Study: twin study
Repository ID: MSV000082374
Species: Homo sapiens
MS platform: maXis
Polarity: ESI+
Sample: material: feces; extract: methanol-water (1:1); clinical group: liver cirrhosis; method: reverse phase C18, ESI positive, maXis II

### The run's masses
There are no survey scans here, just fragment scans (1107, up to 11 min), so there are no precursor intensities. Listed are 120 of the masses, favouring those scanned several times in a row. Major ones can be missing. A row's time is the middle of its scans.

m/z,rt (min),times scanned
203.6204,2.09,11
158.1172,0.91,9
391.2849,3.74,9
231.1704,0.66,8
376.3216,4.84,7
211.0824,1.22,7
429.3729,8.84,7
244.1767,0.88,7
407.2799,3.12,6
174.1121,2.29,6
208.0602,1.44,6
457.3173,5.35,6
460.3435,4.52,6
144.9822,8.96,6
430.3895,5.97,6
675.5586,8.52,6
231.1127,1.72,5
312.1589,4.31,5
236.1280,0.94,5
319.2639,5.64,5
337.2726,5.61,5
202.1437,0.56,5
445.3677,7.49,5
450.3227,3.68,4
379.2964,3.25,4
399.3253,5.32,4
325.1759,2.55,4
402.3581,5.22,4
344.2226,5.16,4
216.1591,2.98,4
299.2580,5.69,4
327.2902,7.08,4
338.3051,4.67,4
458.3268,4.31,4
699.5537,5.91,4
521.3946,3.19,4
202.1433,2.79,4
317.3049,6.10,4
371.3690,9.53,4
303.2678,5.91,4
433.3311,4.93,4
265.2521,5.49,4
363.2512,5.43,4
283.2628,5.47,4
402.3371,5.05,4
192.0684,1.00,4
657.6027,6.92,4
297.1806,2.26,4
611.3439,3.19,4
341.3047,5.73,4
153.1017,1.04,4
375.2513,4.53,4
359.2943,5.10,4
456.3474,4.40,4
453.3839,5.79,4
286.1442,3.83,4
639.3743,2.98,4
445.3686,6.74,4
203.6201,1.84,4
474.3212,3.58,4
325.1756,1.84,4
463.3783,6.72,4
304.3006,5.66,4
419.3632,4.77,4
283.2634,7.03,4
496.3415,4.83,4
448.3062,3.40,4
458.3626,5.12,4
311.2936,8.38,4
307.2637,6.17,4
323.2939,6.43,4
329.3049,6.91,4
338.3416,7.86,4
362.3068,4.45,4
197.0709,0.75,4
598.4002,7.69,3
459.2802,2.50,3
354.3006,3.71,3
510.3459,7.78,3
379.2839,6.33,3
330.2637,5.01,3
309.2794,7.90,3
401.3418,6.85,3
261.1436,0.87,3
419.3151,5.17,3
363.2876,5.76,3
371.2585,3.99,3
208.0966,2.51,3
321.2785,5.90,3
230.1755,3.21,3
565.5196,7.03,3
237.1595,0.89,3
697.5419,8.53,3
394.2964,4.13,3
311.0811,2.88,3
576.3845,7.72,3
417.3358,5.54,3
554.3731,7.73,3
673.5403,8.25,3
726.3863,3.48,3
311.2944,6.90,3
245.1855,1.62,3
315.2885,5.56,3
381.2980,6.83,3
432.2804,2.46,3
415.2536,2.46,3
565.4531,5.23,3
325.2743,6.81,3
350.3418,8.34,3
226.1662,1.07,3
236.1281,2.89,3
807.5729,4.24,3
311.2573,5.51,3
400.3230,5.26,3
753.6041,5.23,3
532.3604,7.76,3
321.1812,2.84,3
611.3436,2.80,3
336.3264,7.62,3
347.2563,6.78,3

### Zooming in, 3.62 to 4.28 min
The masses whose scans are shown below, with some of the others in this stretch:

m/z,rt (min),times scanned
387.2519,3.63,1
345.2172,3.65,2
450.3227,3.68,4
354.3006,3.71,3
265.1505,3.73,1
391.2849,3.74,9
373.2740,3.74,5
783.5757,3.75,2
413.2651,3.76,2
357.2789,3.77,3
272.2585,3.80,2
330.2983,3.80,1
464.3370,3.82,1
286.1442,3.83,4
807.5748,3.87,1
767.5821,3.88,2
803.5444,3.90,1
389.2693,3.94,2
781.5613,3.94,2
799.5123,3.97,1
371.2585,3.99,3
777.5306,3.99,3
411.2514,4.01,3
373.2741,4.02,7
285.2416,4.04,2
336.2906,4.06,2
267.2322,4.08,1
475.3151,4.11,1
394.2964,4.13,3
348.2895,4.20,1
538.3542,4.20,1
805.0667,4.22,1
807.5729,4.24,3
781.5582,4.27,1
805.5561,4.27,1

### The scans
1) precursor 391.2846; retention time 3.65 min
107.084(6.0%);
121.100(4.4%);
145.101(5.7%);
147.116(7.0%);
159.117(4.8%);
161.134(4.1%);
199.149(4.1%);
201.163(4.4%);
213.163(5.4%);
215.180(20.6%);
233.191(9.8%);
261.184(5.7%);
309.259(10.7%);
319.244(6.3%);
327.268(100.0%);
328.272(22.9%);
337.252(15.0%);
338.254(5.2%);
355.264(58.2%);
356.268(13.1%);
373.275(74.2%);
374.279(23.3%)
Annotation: [M+H]+ of C24H38O4; best candidate, uncertain: 12-Ketolithocholic acid, CC(CCC(=O)O)C1CCC2C3CCC4CC(O)CCC4(C)C3CC(=O)C12C.

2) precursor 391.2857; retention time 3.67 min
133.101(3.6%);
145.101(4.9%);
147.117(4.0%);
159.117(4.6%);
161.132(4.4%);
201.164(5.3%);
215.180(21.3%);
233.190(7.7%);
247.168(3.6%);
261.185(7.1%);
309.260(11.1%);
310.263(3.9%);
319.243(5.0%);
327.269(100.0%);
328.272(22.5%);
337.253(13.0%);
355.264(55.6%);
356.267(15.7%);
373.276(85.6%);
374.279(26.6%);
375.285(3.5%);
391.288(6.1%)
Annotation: The ion is C24H39O4+. This scan alone may not settle the call.

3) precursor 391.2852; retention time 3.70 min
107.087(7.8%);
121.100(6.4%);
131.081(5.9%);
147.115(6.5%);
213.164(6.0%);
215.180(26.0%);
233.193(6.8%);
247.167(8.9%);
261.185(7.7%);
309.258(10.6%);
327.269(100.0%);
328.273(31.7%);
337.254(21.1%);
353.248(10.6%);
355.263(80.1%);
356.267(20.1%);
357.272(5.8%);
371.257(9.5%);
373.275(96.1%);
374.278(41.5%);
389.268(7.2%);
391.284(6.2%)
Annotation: The ion is C24H39O4+. This scan alone may not settle the call.

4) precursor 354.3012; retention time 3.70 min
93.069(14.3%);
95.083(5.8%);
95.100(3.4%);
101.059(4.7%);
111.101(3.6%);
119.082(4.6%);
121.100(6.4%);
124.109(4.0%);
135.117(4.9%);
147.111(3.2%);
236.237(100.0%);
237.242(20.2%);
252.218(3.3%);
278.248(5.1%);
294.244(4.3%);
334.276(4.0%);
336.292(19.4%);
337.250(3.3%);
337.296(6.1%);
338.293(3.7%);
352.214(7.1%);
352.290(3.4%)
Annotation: Likely formula C21H39NO3 ([M+H]+, ion C21H40NO3+). This scan alone may not settle the call. Estimated probability 0.73.
Peak assignments:
278.248 C18H32NO+ (loss of C3H8O2)
236.237 C16H30N+
135.117 C10H15+
121.100 C9H13+
101.059 C5H9O2+
93.069 C7H9+

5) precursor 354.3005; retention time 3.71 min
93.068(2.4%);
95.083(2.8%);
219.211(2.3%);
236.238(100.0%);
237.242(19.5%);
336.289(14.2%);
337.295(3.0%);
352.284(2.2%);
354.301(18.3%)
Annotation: Likely formula C21H39NO3 ([M+H]+, ion C21H40NO3+). Estimated probability 0.88.
Peak assignments:
354.301 C21H40NO3+ precursor
336.289 C21H38NO2+ (loss of H2O)
236.238 C16H30N+

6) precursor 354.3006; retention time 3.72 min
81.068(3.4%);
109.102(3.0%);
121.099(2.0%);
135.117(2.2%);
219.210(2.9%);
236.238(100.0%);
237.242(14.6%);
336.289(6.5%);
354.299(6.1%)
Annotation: The ion is C21H40NO3+. This scan alone may not settle the call.

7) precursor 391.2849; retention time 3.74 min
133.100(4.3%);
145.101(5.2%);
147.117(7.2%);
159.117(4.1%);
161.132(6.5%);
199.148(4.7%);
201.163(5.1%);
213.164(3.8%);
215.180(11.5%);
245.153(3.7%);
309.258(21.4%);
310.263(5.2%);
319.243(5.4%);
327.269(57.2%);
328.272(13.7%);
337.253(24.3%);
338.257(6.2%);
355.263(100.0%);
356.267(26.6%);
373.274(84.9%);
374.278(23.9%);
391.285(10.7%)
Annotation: [M+H]+ of C24H38O4; best candidate, uncertain: 12-Ketolithocholic acid, CC(CCC(=O)O)C1CCC2C3CCC4CC(O)CCC4(C)C3CC(=O)C12C. Estimated probability 0.59. Class: Steroids and steroid derivatives.
Ranked candidates for C24H38O4 [M+H]+:
12-Ketolithocholic acid, CC(CCC(=O)O)C1CCC2C3CCC4CC(O)CCC4(C)C3CC(=O)C12C, p=59%
CC(CCC(=O)O)C1CCC2C3CCC4CCCCC4(C)C3C(=O)C(O)C12C, p=7%
3beta-Hydroxy-11-oxo-5beta-cholan-24-oic Acid, CC(CCC(=O)O)C1CCC2C3CCC4CC(O)CCC4(C)C3C(=O)CC12C, p=4%
3a,7k-chenodeoxy-cholic-acid, CC(CCC(=O)O)C1CCC2C3C(=O)CC4CC(O)CCC4(C)C3CCC12C, p=4%
7beta-Hydroxy-12-oxo-5beta-cholan-24-oic Acid, CC(CCC(=O)O)C1CCC2C3C(O)CC4CCCCC4(C)C3CC(=O)C12C, p=4%
something else, p=22%
Peak assignments:
391.285 C24H39O4+ precursor
373.274 C24H37O3+ (loss of H2O)
355.263 C24H35O2+ (loss of 2 H2O)
337.253 C24H33O+ (loss of 3 H2O)
201.163 C15H21+
199.148 C15H19+
161.132 C12H17+
159.117 C12H15+
147.117 C11H15+
145.101 C11H13+
133.100 C10H13+

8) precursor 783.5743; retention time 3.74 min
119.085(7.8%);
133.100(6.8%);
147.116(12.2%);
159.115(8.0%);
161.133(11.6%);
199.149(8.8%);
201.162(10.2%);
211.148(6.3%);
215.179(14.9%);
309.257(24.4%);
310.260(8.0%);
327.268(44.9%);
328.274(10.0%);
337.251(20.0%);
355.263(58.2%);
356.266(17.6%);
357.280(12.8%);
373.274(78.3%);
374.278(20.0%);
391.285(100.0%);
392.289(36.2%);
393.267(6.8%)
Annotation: Tentative composition C48H79O8+. This scan alone may not settle the call. Estimated probability 0.75.
Peak assignments:
391.285 C24H39O4+
355.263 C24H35O2+
337.251 C24H33O+
328.274 C23H36O+•
327.268 C23H35O+
309.257 C23H33+
215.179 C16H23+
211.148 C16H19+
201.162 C15H21+
161.133 C12H17+
159.115 C12H15+
147.116 C11H15+
133.100 C10H13+
119.085 C9H11+

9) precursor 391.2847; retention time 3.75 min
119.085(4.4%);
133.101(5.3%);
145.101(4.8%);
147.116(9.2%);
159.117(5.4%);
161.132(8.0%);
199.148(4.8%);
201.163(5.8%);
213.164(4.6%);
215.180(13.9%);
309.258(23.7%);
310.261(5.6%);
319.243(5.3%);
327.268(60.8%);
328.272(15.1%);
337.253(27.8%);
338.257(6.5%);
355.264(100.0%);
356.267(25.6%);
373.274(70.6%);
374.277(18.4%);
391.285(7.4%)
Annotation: [M+H]+ of C24H38O4; best candidate, uncertain: 12-Ketolithocholic acid, CC(CCC(=O)O)C1CCC2C3CCC4CC(O)CCC4(C)C3CC(=O)C12C. Estimated probability 0.59. Class: Steroids and steroid derivatives.
Ranked candidates for C24H38O4 [M+H]+:
12-Ketolithocholic acid, CC(CCC(=O)O)C1CCC2C3CCC4CC(O)CCC4(C)C3CC(=O)C12C, p=59%
CC(CCC(=O)O)C1CCC2C3CCC4CCCCC4(C)C3C(=O)C(O)C12C, p=7%
3beta-Hydroxy-11-oxo-5beta-cholan-24-oic Acid, CC(CCC(=O)O)C1CCC2C3CCC4CC(O)CCC4(C)C3C(=O)CC12C, p=4%
3a,7k-chenodeoxy-cholic-acid, CC(CCC(=O)O)C1CCC2C3C(=O)CC4CC(O)CCC4(C)C3CCC12C, p=4%
7beta-Hydroxy-12-oxo-5beta-cholan-24-oic Acid, CC(CCC(=O)O)C1CCC2C3C(O)CC4CCCCC4(C)C3CC(=O)C12C, p=4%
something else, p=22%
Peak assignments:
391.285 C24H39O4+ precursor
373.274 C24H37O3+ (loss of H2O)
337.253 C24H33O+ (loss of 3 H2O)
327.268 C23H35O+ (loss of CH2O2 + H2O)
309.258 C23H33+
201.163 C15H21+
199.148 C15H19+
161.132 C12H17+
159.117 C12H15+
147.116 C11H15+
145.101 C11H13+
133.101 C10H13+
119.085 C9H11+

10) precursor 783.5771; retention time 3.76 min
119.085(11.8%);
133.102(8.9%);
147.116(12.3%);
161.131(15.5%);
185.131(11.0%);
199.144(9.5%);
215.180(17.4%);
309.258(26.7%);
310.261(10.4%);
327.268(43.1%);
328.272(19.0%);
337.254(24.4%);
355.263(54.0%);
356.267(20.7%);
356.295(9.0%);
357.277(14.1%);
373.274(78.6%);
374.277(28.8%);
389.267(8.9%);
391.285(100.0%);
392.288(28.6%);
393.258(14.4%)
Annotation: Tentative composition C48H79O8+. This scan alone may not settle the call.

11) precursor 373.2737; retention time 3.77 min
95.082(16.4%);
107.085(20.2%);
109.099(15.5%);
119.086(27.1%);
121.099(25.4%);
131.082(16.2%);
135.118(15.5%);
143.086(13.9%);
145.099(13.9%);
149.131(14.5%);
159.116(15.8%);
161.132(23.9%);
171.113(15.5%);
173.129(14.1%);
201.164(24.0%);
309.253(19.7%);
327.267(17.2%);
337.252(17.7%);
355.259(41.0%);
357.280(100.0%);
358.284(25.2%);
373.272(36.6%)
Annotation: The ion is C24H37O3+.

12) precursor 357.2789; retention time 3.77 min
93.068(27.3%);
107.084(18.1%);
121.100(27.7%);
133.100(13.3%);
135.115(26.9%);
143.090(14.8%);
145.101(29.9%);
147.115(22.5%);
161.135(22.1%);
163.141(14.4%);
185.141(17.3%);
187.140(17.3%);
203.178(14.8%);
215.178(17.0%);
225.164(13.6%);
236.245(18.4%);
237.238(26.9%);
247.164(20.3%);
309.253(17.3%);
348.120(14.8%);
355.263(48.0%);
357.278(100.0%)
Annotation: The ion is C24H37O2+. Much of the strong signal is not assigned to this ion.

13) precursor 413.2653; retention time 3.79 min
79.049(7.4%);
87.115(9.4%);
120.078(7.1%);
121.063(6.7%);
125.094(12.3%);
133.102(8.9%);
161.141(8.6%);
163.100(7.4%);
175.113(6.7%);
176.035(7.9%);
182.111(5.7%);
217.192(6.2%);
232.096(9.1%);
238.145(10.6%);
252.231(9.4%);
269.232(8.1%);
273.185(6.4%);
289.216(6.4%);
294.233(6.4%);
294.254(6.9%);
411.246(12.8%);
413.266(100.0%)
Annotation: Tentative composition C24H38NaO4+. This scan alone may not settle the call.

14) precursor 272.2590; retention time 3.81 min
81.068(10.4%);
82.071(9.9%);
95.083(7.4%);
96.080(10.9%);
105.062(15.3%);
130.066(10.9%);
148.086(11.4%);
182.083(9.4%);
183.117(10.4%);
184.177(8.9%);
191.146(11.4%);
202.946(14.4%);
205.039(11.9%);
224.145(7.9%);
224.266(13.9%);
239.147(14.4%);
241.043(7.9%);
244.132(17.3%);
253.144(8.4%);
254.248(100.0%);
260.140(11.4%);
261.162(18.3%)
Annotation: Tentative composition C16H34NO2+. Much of the strong signal is not assigned to this ion.

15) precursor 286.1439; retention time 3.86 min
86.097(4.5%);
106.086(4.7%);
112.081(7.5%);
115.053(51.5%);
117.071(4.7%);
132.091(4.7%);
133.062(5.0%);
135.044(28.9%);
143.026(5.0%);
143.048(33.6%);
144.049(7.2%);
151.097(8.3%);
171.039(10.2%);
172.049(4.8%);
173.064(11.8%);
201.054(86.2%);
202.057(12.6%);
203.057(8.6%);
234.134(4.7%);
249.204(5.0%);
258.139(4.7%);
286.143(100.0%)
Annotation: The ion is C17H20NO3+. Estimated probability 0.98. Class: Benzodioxoles. This scan alone may not settle the call.
Peak assignments:
286.143 C17H20NO3+ precursor
201.054 C12H9O3+ (loss of C5H11N)
143.048 C10H7O+
135.044 C8H7O2+
115.053 C9H7+
106.086 C4H12NO2+

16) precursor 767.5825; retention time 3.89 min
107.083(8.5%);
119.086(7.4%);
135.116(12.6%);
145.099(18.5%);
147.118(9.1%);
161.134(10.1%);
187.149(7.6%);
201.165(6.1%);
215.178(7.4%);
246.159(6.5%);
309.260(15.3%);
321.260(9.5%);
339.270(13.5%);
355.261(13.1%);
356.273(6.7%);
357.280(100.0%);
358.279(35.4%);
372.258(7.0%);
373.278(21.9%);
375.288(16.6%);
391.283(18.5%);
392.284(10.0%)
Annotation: Tentative composition C48H79O7+. This scan alone may not settle the call.

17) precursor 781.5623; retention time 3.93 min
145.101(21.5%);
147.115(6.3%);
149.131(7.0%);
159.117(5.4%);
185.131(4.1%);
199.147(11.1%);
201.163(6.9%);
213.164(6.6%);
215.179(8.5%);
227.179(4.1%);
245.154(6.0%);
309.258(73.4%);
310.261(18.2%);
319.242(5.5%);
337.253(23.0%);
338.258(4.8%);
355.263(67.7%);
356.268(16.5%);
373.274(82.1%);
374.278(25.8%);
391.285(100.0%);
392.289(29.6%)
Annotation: The ion is C48H77O8+.

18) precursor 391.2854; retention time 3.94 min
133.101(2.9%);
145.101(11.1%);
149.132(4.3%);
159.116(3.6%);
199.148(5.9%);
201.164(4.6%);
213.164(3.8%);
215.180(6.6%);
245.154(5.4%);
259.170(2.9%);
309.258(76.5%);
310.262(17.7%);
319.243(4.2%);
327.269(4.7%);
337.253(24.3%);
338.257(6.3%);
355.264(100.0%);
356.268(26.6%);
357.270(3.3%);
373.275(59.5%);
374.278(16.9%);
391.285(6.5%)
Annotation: The ion is C24H39O4+. This scan alone may not settle the call.

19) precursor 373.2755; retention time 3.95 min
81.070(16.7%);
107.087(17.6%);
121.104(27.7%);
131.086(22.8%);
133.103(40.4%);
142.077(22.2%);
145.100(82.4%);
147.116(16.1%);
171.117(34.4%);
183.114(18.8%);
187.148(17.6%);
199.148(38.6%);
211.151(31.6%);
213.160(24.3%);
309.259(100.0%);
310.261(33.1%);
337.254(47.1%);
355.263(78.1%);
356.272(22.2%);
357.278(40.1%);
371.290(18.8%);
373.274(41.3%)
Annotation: The ion is C24H37O3+. This scan alone may not settle the call.

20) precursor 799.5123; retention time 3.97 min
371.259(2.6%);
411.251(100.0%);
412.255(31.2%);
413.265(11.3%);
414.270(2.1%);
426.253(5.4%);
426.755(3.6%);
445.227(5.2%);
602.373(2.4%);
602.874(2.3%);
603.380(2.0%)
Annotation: The ion is C48H72NaO8+. Estimated probability 0.99. Class: Steroids and steroid derivatives.
Peak assignments:
411.251 C26H35O4+

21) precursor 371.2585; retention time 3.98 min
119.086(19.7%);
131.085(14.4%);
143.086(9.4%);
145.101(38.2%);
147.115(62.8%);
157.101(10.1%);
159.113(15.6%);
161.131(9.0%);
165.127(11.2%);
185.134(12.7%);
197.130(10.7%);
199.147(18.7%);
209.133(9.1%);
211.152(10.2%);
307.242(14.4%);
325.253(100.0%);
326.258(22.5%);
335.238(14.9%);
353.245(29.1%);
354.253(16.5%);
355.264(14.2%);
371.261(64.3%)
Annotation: Precursor loses CH2O2 to 325.253, CH2O2 + H2O to 307.242. Low-mass fragments fit 165.127 C11H17O+, 161.131 C12H17+, 157.101 C12H13+, 145.101 C11H13+, 143.086 C11H11+, 131.085 C10H11+. No formula scored well. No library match.

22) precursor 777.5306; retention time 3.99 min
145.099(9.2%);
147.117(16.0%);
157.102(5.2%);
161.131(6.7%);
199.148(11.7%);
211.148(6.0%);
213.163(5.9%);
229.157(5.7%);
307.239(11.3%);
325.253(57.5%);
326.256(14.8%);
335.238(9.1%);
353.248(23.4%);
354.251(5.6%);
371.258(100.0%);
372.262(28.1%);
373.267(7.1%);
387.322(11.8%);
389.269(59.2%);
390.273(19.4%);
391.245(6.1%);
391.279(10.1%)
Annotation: Tentative composition C48H73O8+. Another ion of the same compound would help confirm this.

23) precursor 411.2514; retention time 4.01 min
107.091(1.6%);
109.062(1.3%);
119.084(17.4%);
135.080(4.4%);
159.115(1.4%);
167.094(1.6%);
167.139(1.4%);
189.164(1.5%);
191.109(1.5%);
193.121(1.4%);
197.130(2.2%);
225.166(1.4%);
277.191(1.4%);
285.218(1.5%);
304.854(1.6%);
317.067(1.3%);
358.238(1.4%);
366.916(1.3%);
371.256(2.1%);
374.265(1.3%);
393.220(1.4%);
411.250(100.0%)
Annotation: Likely formula C24H36O4 ([M+Na]+, ion C24H36NaO4+). Estimated probability 0.79. Class: Steroids and steroid derivatives. Another ion of the same compound would help confirm this.
Peak assignments:
285.218 C18H30NaO+
193.121 C12H17O2+
189.164 C14H21+
167.139 C9H20NaO+
135.080 C9H11O+
119.084 C9H11+
109.062 C5H10NaO+

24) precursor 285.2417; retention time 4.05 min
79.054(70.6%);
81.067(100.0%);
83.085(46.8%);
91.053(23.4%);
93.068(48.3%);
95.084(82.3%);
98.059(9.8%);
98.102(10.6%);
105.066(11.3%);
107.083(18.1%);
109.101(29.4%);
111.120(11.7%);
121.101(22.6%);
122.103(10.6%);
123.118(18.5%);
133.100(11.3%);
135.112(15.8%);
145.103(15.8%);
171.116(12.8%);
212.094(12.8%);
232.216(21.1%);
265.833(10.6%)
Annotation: The ion is C17H33O3+. Much of the strong signal is not assigned to this ion.

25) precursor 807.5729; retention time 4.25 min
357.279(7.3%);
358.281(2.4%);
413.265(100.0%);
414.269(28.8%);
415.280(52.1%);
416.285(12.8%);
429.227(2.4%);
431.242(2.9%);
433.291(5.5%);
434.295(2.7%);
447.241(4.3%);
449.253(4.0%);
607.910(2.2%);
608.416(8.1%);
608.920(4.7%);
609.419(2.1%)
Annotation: The ion is C48H80NaO8+. Estimated probability 0.96. Class: Steroids and steroid derivatives.
Peak assignments:
449.253 C25H37O7+
415.280 C24H40NaO4+
357.279 C24H37O2+

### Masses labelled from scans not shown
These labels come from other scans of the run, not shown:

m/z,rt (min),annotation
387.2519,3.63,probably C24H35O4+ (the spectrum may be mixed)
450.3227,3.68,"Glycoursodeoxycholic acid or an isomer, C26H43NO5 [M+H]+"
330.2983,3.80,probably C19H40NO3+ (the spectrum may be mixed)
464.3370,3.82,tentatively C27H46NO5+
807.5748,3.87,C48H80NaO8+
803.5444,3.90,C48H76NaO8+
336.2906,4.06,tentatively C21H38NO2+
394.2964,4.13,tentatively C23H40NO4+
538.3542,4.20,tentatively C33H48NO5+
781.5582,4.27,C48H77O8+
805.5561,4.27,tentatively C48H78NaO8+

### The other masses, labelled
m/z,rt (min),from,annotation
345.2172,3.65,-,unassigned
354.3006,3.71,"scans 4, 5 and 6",probably C21H39NO3 [M+H]+
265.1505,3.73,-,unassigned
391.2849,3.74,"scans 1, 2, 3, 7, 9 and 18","tentatively 12-Ketolithocholic acid, C24H38O4 [M+H]+"
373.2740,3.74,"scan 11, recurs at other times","probably C24H37O3+ (perhaps background, or a peak's tail)"
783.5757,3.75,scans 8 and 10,tentatively C48H79O8+
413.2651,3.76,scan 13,tentatively C24H38NaO4+
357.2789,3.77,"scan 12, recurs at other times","probably C24H37O2+ (the spectrum may be mixed) (perhaps background, or a peak's tail)"
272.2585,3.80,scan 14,tentatively C16H34NO2+ (the spectrum may be mixed)
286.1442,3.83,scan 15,probably C17H20NO3+
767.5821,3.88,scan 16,tentatively C48H79O7+
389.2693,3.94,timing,probably [M+H]+ of the molecule that gives 411.2514 (C24H36O4)
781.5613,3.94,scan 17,probably C48H77O8+
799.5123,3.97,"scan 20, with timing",probably [2M+Na]+ of the molecule that gives 411.2514 (C24H36O4)
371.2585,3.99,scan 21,unassigned
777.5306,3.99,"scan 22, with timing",probably [2M+H]+ of the molecule that gives 411.2514 (C24H36O4)
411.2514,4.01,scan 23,probably C24H36O4 [M+Na]+
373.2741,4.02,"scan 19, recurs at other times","probably C24H37O3+ (perhaps background, or a peak's tail)"
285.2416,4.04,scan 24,probably C17H33O3+ (the spectrum may be mixed)
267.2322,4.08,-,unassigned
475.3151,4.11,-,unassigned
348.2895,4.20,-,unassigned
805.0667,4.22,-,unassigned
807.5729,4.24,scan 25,C48H80NaO8+

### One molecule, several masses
- At 4.01 min, 4 masses probably come from one molecule, C24H36O4: 411.2514 [M+Na]+, 389.2693 [M+H]+, 777.5306 [2M+H]+ and 799.5123 [2M+Na]+.